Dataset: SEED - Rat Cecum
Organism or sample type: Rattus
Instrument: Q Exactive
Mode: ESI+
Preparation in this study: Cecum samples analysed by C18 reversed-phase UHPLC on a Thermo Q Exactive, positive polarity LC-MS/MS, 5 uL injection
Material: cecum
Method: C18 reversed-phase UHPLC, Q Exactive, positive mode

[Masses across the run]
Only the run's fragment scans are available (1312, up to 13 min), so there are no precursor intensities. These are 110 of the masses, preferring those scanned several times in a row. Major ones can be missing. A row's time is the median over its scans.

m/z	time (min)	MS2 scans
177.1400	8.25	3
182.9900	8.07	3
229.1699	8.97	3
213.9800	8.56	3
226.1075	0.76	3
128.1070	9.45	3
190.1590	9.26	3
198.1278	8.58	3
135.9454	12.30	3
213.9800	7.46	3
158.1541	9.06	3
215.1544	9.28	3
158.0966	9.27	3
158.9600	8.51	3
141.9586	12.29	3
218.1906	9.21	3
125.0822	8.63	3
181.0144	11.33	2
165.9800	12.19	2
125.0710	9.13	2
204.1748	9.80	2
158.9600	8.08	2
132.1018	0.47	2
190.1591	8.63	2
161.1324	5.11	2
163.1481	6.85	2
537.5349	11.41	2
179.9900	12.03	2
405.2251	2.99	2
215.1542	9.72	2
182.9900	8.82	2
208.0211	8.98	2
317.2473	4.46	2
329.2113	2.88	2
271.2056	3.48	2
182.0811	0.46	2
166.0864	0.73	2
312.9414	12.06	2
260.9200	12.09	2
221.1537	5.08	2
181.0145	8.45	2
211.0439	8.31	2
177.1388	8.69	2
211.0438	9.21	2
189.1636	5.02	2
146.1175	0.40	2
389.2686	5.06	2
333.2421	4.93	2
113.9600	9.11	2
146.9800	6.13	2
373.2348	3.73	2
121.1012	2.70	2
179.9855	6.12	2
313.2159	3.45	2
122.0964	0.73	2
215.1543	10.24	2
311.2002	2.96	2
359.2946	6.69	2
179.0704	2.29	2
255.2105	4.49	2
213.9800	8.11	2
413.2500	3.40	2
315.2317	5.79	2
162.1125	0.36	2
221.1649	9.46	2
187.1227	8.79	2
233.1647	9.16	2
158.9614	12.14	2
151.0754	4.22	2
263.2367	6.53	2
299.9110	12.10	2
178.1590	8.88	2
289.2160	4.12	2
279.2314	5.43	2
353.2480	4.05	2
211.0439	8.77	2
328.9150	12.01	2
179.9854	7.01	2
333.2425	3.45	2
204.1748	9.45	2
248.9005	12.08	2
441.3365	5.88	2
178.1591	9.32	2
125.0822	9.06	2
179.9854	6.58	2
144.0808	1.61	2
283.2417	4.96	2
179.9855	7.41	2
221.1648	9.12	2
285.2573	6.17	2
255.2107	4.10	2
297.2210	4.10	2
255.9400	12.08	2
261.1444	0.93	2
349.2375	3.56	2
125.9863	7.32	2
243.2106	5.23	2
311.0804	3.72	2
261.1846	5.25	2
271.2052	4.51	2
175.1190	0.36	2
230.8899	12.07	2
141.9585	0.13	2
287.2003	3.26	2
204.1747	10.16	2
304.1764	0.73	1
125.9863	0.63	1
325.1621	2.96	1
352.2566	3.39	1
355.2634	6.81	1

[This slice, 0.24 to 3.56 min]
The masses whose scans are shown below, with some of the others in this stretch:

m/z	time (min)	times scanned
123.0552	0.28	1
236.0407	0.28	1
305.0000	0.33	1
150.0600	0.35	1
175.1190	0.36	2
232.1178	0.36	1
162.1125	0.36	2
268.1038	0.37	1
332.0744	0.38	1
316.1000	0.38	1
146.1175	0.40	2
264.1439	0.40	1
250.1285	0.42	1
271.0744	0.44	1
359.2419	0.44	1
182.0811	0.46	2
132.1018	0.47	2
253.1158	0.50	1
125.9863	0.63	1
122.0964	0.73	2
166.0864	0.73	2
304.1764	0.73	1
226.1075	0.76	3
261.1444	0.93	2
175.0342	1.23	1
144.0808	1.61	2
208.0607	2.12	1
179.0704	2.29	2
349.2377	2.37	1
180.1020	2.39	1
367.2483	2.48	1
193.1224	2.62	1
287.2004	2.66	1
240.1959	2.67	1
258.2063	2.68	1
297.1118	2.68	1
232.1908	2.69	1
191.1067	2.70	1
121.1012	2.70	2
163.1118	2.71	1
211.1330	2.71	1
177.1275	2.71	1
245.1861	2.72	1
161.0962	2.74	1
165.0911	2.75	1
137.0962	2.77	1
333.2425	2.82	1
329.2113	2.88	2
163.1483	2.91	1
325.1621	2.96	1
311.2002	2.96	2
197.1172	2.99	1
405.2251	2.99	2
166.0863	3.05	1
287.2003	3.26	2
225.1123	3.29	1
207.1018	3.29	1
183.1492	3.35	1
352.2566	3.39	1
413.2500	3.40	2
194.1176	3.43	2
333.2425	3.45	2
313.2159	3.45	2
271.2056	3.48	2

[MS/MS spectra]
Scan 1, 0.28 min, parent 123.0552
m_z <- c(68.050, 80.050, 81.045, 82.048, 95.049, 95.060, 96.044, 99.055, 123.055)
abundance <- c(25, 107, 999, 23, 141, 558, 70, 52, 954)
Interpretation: Composition C6H7N2O+; not identified further. Confidence 1.00.
Fragment ions: 123.055 = C6H7N2O+ (precursor) | 96.044 = C5H6NO+ loss of HCN | 95.060 = C5H7N2+ loss of CO | 81.045 = C4H5N2+ loss of C2H2O | 80.050 = C5H6N+ loss of HNCO

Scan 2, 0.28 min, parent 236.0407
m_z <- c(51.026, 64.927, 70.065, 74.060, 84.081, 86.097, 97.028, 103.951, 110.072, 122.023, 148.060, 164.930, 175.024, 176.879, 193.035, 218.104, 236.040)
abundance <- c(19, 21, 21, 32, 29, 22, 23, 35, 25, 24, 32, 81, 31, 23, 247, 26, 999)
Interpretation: Composition C6H12KN3NaO3+; not identified further. Another ion of the same compound would help confirm this. Confidence 0.98.
Fragment ions: 236.040 = C6H12KN3NaO3+ (precursor) | 193.035 = C5H11KN2NaO2+ loss of HNCO | 175.024 = C5H9KN2NaO+ loss of CH3NO2 | 122.023 = C6H4NO2+ | 110.072 = C5H8N3+ | 97.028 = C5H5O2+ | 86.097 = C5H12N+ | 84.081 = C5H10N+ | 74.060 = C3H8NO+ | 70.065 = C4H8N+

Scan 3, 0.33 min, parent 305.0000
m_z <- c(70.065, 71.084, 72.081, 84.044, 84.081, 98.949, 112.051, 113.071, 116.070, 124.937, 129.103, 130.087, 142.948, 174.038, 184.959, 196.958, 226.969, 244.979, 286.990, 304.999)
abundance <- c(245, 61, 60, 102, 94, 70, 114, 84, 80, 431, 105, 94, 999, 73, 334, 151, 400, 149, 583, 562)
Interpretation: Reads as inorganic or metal-containing ion. Confidence 0.80.

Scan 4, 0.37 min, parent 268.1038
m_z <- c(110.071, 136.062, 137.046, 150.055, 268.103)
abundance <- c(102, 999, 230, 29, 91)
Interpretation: Best structure, with high confidence: Adenosine, Nc1ncnc2c1ncn2C1OC(CO)C(O)C1O (C10H13N5O4, [M+H]+). Confidence 0.91. Likely class: Purine nucleosides.
Structure candidates for C10H13N5O4 [M+H]+, most likely first: Adenosine, Nc1ncnc2c1ncn2C1OC(CO)C(O)C1O: 0.91 | something else: 0.09
Fragment ions: 268.103 = C10H14N5O4+ (precursor) | 137.046 = C5H5N4O+ | 136.062 = C5H6N5+ protonated adenine | 110.071 = C5H8N3+

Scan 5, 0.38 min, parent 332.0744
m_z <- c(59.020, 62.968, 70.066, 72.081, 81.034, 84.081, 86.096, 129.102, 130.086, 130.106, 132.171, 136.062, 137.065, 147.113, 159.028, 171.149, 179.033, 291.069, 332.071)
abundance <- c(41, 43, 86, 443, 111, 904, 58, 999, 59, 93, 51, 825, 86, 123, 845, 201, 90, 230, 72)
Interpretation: By mass alone: 147.113 C6H15N2O2+, 136.062 C5H6N5+, 130.086 C6H12NO2+, 129.102 C6H13N2O+, 84.081 C5H10N+, 81.034 C5H5O+, 72.081 C4H10N+, 70.066 C4H8N+. Possible markers: 136.062 (protonated adenine), 84.081 (lysine or pipecolate immonium). No formula scored well. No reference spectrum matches.

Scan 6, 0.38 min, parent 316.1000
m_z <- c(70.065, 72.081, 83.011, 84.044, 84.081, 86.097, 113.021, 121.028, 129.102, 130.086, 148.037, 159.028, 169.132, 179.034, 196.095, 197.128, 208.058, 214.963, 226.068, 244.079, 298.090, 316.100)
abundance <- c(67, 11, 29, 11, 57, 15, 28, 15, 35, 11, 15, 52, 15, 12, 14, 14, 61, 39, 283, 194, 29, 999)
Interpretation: C11H19NO8, [M+Na]+: N-Acetylmuramic Acid or an isomer (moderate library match). CC(=O)NC1C(O)OC(CO)C(O)C1OC(C)C(=O)O.
Fragment ions: 316.100 = C11H19NNaO8+ (precursor) | 298.090 = C11H17NNaO7+ loss of H2O | 244.079 = C8H15NNaO6+ loss of C3H4O2 | 226.068 = C8H13NNaO5+ loss of C3H6O3 | 208.058 = C8H11NNaO4+ | 148.037 = C6H7NNaO2+ | 113.021 = C3H6NaO3+ | 84.044 = C4H6NO+ | 83.011 = C2H4NaO2+

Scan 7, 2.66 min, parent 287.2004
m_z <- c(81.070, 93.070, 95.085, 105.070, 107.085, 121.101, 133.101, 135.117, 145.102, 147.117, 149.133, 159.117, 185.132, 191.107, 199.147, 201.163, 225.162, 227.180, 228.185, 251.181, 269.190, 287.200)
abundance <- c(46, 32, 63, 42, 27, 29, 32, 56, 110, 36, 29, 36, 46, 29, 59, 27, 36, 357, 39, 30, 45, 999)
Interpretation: Composition C19H27O2+; not identified further. Confidence 0.99.
Fragment ions: 287.200 = C19H27O2+ (precursor) | 269.190 = C19H25O+ loss of H2O | 227.180 = C17H23+ loss of C2H4O2 | 201.163 = C15H21+ loss of C4H6O2 | 199.147 = C15H19+ loss of C4H8O2 | 191.107 = C12H15O2+ loss of C7H12 | 185.132 = C14H17+ | 159.117 = C12H15+ | 149.133 = C11H17+ | 147.117 = C11H15+ | 145.102 = C11H13+ | 135.117 = C10H15+ | 133.101 = C10H13+ | 121.101 = C9H13+ | 107.085 = C8H11+ | 105.070 = C8H9+ | 95.085 = C7H11+ | 93.070 = C7H9+ | 81.070 = C6H9+

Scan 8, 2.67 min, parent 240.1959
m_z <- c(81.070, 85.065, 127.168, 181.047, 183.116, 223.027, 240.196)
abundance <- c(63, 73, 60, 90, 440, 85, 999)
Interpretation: Composition C14H26NO2+; not identified further. Another ion of the same compound would help confirm this.

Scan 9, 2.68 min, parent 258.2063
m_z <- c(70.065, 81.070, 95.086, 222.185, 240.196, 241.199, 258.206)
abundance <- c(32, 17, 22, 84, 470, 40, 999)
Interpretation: Composition C14H28NO3+; not identified further. Confidence 1.00.
Fragment ions: 258.206 = C14H28NO3+ (precursor) | 240.196 = C14H26NO2+ loss of H2O | 222.185 = C14H24NO+ loss of 2 H2O | 95.086 = C7H11+ | 70.065 = C4H8N+

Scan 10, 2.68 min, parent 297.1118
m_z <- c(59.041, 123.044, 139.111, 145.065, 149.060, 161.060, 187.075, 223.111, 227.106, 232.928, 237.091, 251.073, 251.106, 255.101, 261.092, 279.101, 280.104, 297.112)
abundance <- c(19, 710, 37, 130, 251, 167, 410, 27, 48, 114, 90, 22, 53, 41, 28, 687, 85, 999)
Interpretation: Composition C18H17O4+; not identified further. Confidence 1.00.
Fragment ions: 297.112 = C18H17O4+ (precursor) | 279.101 = C18H15O3+ loss of H2O | 255.101 = C16H15O3+ loss of C2H2O | 251.106 = C17H15O2+ loss of CH2O2 | 237.091 = C16H13O2+ loss of C2H4O2 | 227.106 = C15H15O2+ loss of C3H2O2 | 187.075 = C12H11O2+ | 161.060 = C10H9O2+ | 149.060 = C9H9O2+ | 145.065 = C10H9O+ | 123.044 = C7H7O2+

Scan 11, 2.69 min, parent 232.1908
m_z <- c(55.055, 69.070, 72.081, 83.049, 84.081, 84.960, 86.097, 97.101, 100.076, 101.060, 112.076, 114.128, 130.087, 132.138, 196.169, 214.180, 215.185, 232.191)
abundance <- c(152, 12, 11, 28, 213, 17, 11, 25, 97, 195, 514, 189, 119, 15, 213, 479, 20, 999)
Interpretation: C12H26NO3+; most likely C12H25NO3 as [M+H]+. No structure assigned. Confidence 0.99.
Fragment ions: 232.191 = C12H26NO3+ (precursor) | 214.180 = C12H24NO2+ loss of H2O | 196.169 = C12H22NO+ loss of 2 H2O | 130.087 = C6H12NO2+ | 114.128 = C7H16N+ | 112.076 = C6H10NO+ | 101.060 = C5H9O2+ | 100.076 = C5H10NO+ | 97.101 = C7H13+ | 84.081 = C5H10N+ | 83.049 = C5H7O+ | 55.055 = C4H7+

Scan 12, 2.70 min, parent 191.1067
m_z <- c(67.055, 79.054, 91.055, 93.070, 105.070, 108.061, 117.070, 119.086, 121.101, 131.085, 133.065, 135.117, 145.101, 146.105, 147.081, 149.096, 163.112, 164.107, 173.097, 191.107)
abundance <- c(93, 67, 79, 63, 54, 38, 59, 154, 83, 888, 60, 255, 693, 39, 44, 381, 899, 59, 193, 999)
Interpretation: Composition C12H15O2+; not identified further. Possibly formed in the source. Confidence 1.00.
Fragment ions: 191.107 = C12H15O2+ (precursor) | 173.097 = C12H13O+ loss of H2O | 163.112 = C11H15O+ loss of CO | 149.096 = C10H13O+ loss of C2H2O | 147.081 = C10H11O+ loss of C2H4O | 145.101 = C11H13+ loss of CH2O2 | 135.117 = C10H15+ loss of C2O2 | 133.065 = C9H9O+ loss of C3H6O | 131.085 = C10H11+ loss of C2H4O2 | 121.101 = C9H13+ loss of C3H2O2 | 119.086 = C9H11+ loss of C3H4O2 | 117.070 = C9H9+ loss of C3H6O2 | 105.070 = C8H9+ loss of C4H6O2 | 93.070 = C7H9+ loss of C5H6O2 | 91.055 = C7H7+ | 79.054 = C6H7+ | 67.055 = C5H7+

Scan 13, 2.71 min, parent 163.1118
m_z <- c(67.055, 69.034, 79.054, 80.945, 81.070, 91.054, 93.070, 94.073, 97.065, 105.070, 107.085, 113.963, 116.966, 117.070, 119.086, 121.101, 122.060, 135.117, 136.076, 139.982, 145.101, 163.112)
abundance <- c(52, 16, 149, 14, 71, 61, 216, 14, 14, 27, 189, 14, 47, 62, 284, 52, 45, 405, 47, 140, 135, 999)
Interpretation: Composition C11H15O+; not identified further. Confidence 1.00.
Fragment ions: 163.112 = C11H15O+ (precursor) | 145.101 = C11H13+ loss of H2O | 135.117 = C10H15+ loss of CO | 121.101 = C9H13+ loss of C2H2O | 119.086 = C9H11+ loss of C2H4O | 117.070 = C9H9+ loss of C2H6O | 107.085 = C8H11+ loss of C3H4O | 105.070 = C8H9+ loss of C3H6O | 93.070 = C7H9+ loss of C4H6O | 91.054 = C7H7+ loss of C4H8O | 81.070 = C6H9+ loss of C5H6O | 79.054 = C6H7+ loss of C5H8O | 69.034 = C4H5O+ loss of C7H10 | 67.055 = C5H7+ loss of C6H8O

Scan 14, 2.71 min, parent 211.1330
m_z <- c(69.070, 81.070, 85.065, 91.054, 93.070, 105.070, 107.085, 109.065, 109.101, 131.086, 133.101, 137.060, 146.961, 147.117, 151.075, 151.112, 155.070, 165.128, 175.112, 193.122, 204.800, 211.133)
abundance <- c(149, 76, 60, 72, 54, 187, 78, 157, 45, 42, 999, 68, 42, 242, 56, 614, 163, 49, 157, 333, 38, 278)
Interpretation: [M+H]+ of Jasmonic acid (C12H18O3); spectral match. CCC=CCC1C(=O)CCC1CC(=O)O.
Fragment ions: 211.133 = C12H19O3+ (precursor) | 193.122 = C12H17O2+ loss of H2O | 175.112 = C12H15O+ loss of 2 H2O | 165.128 = C11H17O+ loss of CH2O2 | 155.070 = C8H11O3+ (piece *CC1C(=O)CCC1CC(=O)O) | 151.112 = C10H15O+ (piece *C1CCC(=O)C1CC=CCC) | 151.075 = C9H11O2+ loss of C3H8O | 147.117 = C11H15+ loss of CH2O2 + H2O | 137.060 = C8H9O2+ loss of C4H10O | 133.101 = C10H13+ loss of C2H6O3 | 131.086 = C10H11+ | 109.065 = C7H9O+ | 107.085 = C8H11+ | 105.070 = C8H9+ | 93.070 = C7H9+ | 91.054 = C7H7+ | 85.065 = C5H9O+ | 81.070 = C6H9+ | 69.070 = C5H9+ (piece *CC=CCC)

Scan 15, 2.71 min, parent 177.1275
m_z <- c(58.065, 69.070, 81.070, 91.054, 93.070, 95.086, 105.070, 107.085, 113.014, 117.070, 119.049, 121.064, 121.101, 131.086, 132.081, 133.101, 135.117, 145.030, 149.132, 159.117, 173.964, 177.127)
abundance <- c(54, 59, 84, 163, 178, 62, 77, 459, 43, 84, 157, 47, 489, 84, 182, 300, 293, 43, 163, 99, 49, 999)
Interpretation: Composition C12H17O+; not identified further. Confidence 1.00.
Fragment ions: 177.127 = C12H17O+ (precursor) | 159.117 = C12H15+ loss of H2O | 149.132 = C11H17+ loss of CO | 135.117 = C10H15+ loss of C2H2O | 133.101 = C10H13+ loss of C2H4O | 131.086 = C10H11+ loss of C2H6O | 121.101 = C9H13+ loss of C3H4O | 121.064 = C8H9O+ loss of C4H8 | 119.049 = C8H7O+ loss of C4H10 | 117.070 = C9H9+ loss of C3H8O | 107.085 = C8H11+ loss of C4H6O | 105.070 = C8H9+ loss of C4H8O | 95.086 = C7H11+ loss of C5H6O | 93.070 = C7H9+ loss of C5H8O | 91.054 = C7H7+ loss of C5H10O | 81.070 = C6H9+ loss of C6H8O | 69.070 = C5H9+

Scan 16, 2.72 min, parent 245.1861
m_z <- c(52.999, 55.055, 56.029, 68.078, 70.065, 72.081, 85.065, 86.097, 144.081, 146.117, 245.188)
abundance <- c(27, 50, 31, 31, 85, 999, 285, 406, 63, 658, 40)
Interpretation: C12H25N2O3+; most likely C12H24N2O3 as [M+H]+. No structure assigned. Confidence 0.97.
Fragment ions: 245.188 = C12H25N2O3+ (precursor) | 146.117 = C7H16NO2+ loss of C5H9NO | 86.097 = C5H12N+ | 85.065 = C5H9O+ | 72.081 = C4H10N+ | 70.065 = C4H8N+ | 55.055 = C4H7+

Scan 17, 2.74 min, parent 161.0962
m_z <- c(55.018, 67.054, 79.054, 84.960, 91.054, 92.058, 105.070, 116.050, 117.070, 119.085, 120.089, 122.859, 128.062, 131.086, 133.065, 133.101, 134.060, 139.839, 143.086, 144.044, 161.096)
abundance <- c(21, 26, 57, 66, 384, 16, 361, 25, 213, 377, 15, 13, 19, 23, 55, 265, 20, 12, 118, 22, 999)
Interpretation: Composition C11H13O+; not identified further. Confidence 1.00.
Fragment ions: 161.096 = C11H13O+ (precursor) | 143.086 = C11H11+ loss of H2O | 133.101 = C10H13+ loss of CO | 133.065 = C9H9O+ loss of C2H4 | 131.086 = C10H11+ loss of CH2O | 119.085 = C9H11+ loss of C2H2O | 117.070 = C9H9+ loss of C2H4O | 105.070 = C8H9+ loss of C3H4O | 91.054 = C7H7+ loss of C4H6O | 79.054 = C6H7+ loss of C5H6O | 67.054 = C5H7+ loss of C6H6O | 55.018 = C3H3O+

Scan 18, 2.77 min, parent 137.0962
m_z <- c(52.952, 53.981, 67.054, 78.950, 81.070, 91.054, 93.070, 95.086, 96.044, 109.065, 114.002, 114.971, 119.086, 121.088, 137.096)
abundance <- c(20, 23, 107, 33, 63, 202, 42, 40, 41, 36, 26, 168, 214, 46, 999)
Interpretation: Composition C9H13O+; not identified further. Confidence 1.00.
Fragment ions: 137.096 = C9H13O+ (precursor) | 119.086 = C9H11+ loss of H2O | 109.065 = C7H9O+ loss of C2H4 | 95.086 = C7H11+ loss of C2H2O | 93.070 = C7H9+ loss of C2H4O | 91.054 = C7H7+ loss of C2H6O | 81.070 = C6H9+ loss of C3H4O | 67.054 = C5H7+ loss of C4H6O

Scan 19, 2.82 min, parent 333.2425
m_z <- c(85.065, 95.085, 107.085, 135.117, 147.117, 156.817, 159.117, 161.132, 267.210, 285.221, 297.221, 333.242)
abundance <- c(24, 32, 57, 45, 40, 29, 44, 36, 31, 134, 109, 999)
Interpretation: Composition C21H33O3+; not identified further. Confidence 1.00.
Fragment ions: 333.242 = C21H33O3+ (precursor) | 297.221 = C21H29O+ loss of 2 H2O | 285.221 = C20H29O+ loss of CH4O2 | 267.210 = C20H27+ | 161.132 = C12H17+ | 159.117 = C12H15+ | 147.117 = C11H15+ | 135.117 = C10H15+ | 107.085 = C8H11+ | 95.085 = C7H11+ | 85.065 = C5H9O+

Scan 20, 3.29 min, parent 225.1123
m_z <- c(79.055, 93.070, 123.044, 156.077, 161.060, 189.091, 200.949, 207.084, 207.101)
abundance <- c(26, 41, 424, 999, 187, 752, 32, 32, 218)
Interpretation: C12H17O4+; most likely C12H16O4 as [M+H]+. No structure assigned. Confidence 1.00.
Structure candidates for C12H16O4 [M+H]+, most likely first: Olivetolcarboxylic acid, CCCCCc1cc(O)cc(O)c1C(=O)O: 0.11 | something else: 0.89
Fragment ions: 207.101 = C12H15O3+ loss of H2O | 189.091 = C12H13O2+ loss of 2 H2O | 161.060 = C10H9O2+ | 123.044 = C7H7O2+ | 93.070 = C7H9+

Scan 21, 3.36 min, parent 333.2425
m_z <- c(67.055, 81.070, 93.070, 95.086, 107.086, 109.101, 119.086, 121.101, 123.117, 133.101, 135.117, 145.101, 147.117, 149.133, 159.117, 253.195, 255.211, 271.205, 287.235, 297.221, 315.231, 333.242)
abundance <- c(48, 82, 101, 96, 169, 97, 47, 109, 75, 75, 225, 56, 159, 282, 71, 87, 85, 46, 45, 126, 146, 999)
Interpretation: Composition C21H33O3+; not identified further. Confidence 1.00.
Fragment ions: 333.242 = C21H33O3+ (precursor) | 315.231 = C21H31O2+ loss of H2O | 297.221 = C21H29O+ loss of 2 H2O | 271.205 = C19H27O+ loss of C2H6O2 | 255.211 = C19H27+ loss of C2H6O3 | 253.195 = C19H25+ | 159.117 = C12H15+ | 149.133 = C11H17+ | 147.117 = C11H15+ | 145.101 = C11H13+ | 135.117 = C10H15+ | 133.101 = C10H13+ | 123.117 = C9H15+ | 121.101 = C9H13+ | 119.086 = C9H11+ | 109.101 = C8H13+ | 107.086 = C8H11+ | 95.086 = C7H11+ | 93.070 = C7H9+ | 81.070 = C6H9+ | 67.055 = C5H7+

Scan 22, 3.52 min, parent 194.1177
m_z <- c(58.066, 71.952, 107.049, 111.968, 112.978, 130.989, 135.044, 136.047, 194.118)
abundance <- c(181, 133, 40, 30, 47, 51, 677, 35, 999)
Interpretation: C11H16NO2+; most likely C11H16NO2 as [M]+. No structure assigned. Confidence 0.81.
Structure candidates for C11H16NO2 [M]+, most likely first: (4-carboxyphenyl)methyl-trimethylazanium, C[N+](C)(C)Cc1ccc(C(=O)O)cc1: 0.48 | (3-carboxyphenyl)methyl-trimethylazanium, C[N+](C)(C)Cc1cccc(C(=O)O)c1: 0.03 | something else: 0.49
Fragment ions: 194.118 = C11H16NO2+ (precursor) | 135.044 = C8H7O2+ loss of C3H9N | 107.049 = C7H7O+ loss of C4H9NO | 58.066 = C3H8N+

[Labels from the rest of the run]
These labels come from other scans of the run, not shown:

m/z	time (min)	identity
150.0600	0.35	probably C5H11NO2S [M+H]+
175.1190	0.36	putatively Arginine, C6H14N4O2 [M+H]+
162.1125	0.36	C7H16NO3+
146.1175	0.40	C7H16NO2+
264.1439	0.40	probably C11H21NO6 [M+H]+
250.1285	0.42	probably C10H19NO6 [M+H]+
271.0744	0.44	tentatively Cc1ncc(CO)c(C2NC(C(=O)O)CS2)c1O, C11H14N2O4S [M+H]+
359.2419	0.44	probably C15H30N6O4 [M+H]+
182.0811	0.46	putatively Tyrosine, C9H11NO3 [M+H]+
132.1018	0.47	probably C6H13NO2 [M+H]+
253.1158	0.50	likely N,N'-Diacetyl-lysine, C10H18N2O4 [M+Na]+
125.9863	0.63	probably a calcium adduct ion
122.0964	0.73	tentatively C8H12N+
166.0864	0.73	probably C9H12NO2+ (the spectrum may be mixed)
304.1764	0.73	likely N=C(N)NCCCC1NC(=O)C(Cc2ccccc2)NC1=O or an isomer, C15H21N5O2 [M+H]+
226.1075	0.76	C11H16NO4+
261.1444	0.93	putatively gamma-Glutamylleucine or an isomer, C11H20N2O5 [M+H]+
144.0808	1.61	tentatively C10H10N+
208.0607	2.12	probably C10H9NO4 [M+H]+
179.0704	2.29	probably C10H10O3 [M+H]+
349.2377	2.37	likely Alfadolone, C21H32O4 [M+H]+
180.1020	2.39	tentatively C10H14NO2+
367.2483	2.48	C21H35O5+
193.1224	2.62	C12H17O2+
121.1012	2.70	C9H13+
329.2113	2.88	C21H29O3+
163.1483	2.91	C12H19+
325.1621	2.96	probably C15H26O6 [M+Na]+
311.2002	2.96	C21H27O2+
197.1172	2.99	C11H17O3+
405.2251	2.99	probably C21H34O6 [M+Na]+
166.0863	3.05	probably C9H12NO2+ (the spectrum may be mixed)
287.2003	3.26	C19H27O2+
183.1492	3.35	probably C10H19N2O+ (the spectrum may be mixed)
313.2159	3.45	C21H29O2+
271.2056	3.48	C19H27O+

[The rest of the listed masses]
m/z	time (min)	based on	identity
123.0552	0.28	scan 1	C6H7N2O+
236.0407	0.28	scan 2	probably C6H12KN3NaO3+
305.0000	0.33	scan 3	probably an inorganic or metal-containing ion
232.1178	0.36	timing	probably [M+H-H2O]+ of the molecule that gives 250.1285 (C10H19NO6)
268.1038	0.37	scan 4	Adenosine, C10H13N5O4 [M+H]+
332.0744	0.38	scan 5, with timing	probably [M+K]+ of the molecule that gives 316.1000 (tentatively N-Acetylmuramic Acid or an isomer)
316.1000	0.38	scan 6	tentatively N-Acetylmuramic Acid or an isomer, C11H19NO8 [M+Na]+
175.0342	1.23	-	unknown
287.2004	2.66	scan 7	C19H27O2+
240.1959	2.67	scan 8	probably C14H26NO2+
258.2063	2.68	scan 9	C14H28NO3+
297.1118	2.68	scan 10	C18H17O4+
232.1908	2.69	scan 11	probably C12H25NO3 [M+H]+
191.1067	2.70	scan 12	C12H15O2+
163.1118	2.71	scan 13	C11H15O+
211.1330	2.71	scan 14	putatively Jasmonic acid, C12H18O3 [M+H]+
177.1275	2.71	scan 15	C12H17O+
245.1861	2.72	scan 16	probably C12H24N2O3 [M+H]+
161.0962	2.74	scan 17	C11H13O+
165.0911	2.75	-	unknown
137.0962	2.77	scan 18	C9H13O+
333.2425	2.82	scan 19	C21H33O3+
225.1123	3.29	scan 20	probably C12H16O4 [M+H]+
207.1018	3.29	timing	probably [M+H-H2O]+ of the molecule that gives 225.1123 (C12H16O4)
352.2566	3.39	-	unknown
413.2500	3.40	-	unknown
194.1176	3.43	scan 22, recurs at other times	probably C11H16NO2 [M]+ (perhaps background, or a peak's tail)
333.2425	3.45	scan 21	C21H33O3+

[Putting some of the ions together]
- At 0.38 min, 2 masses probably come from one molecule, tentatively N-Acetylmuramic Acid or an isomer (C11H19NO8): 316.1000 [M+Na]+ and 332.0744 [M+K]+.
- At 0.42 min, 2 masses probably come from one molecule, C10H19NO6: 250.1285 [M+H]+ and 232.1178 [M+H-H2O]+.
- At 3.29 min, 2 masses probably come from one molecule, C12H16O4: 225.1123 [M+H]+ and 207.1018 [M+H-H2O]+.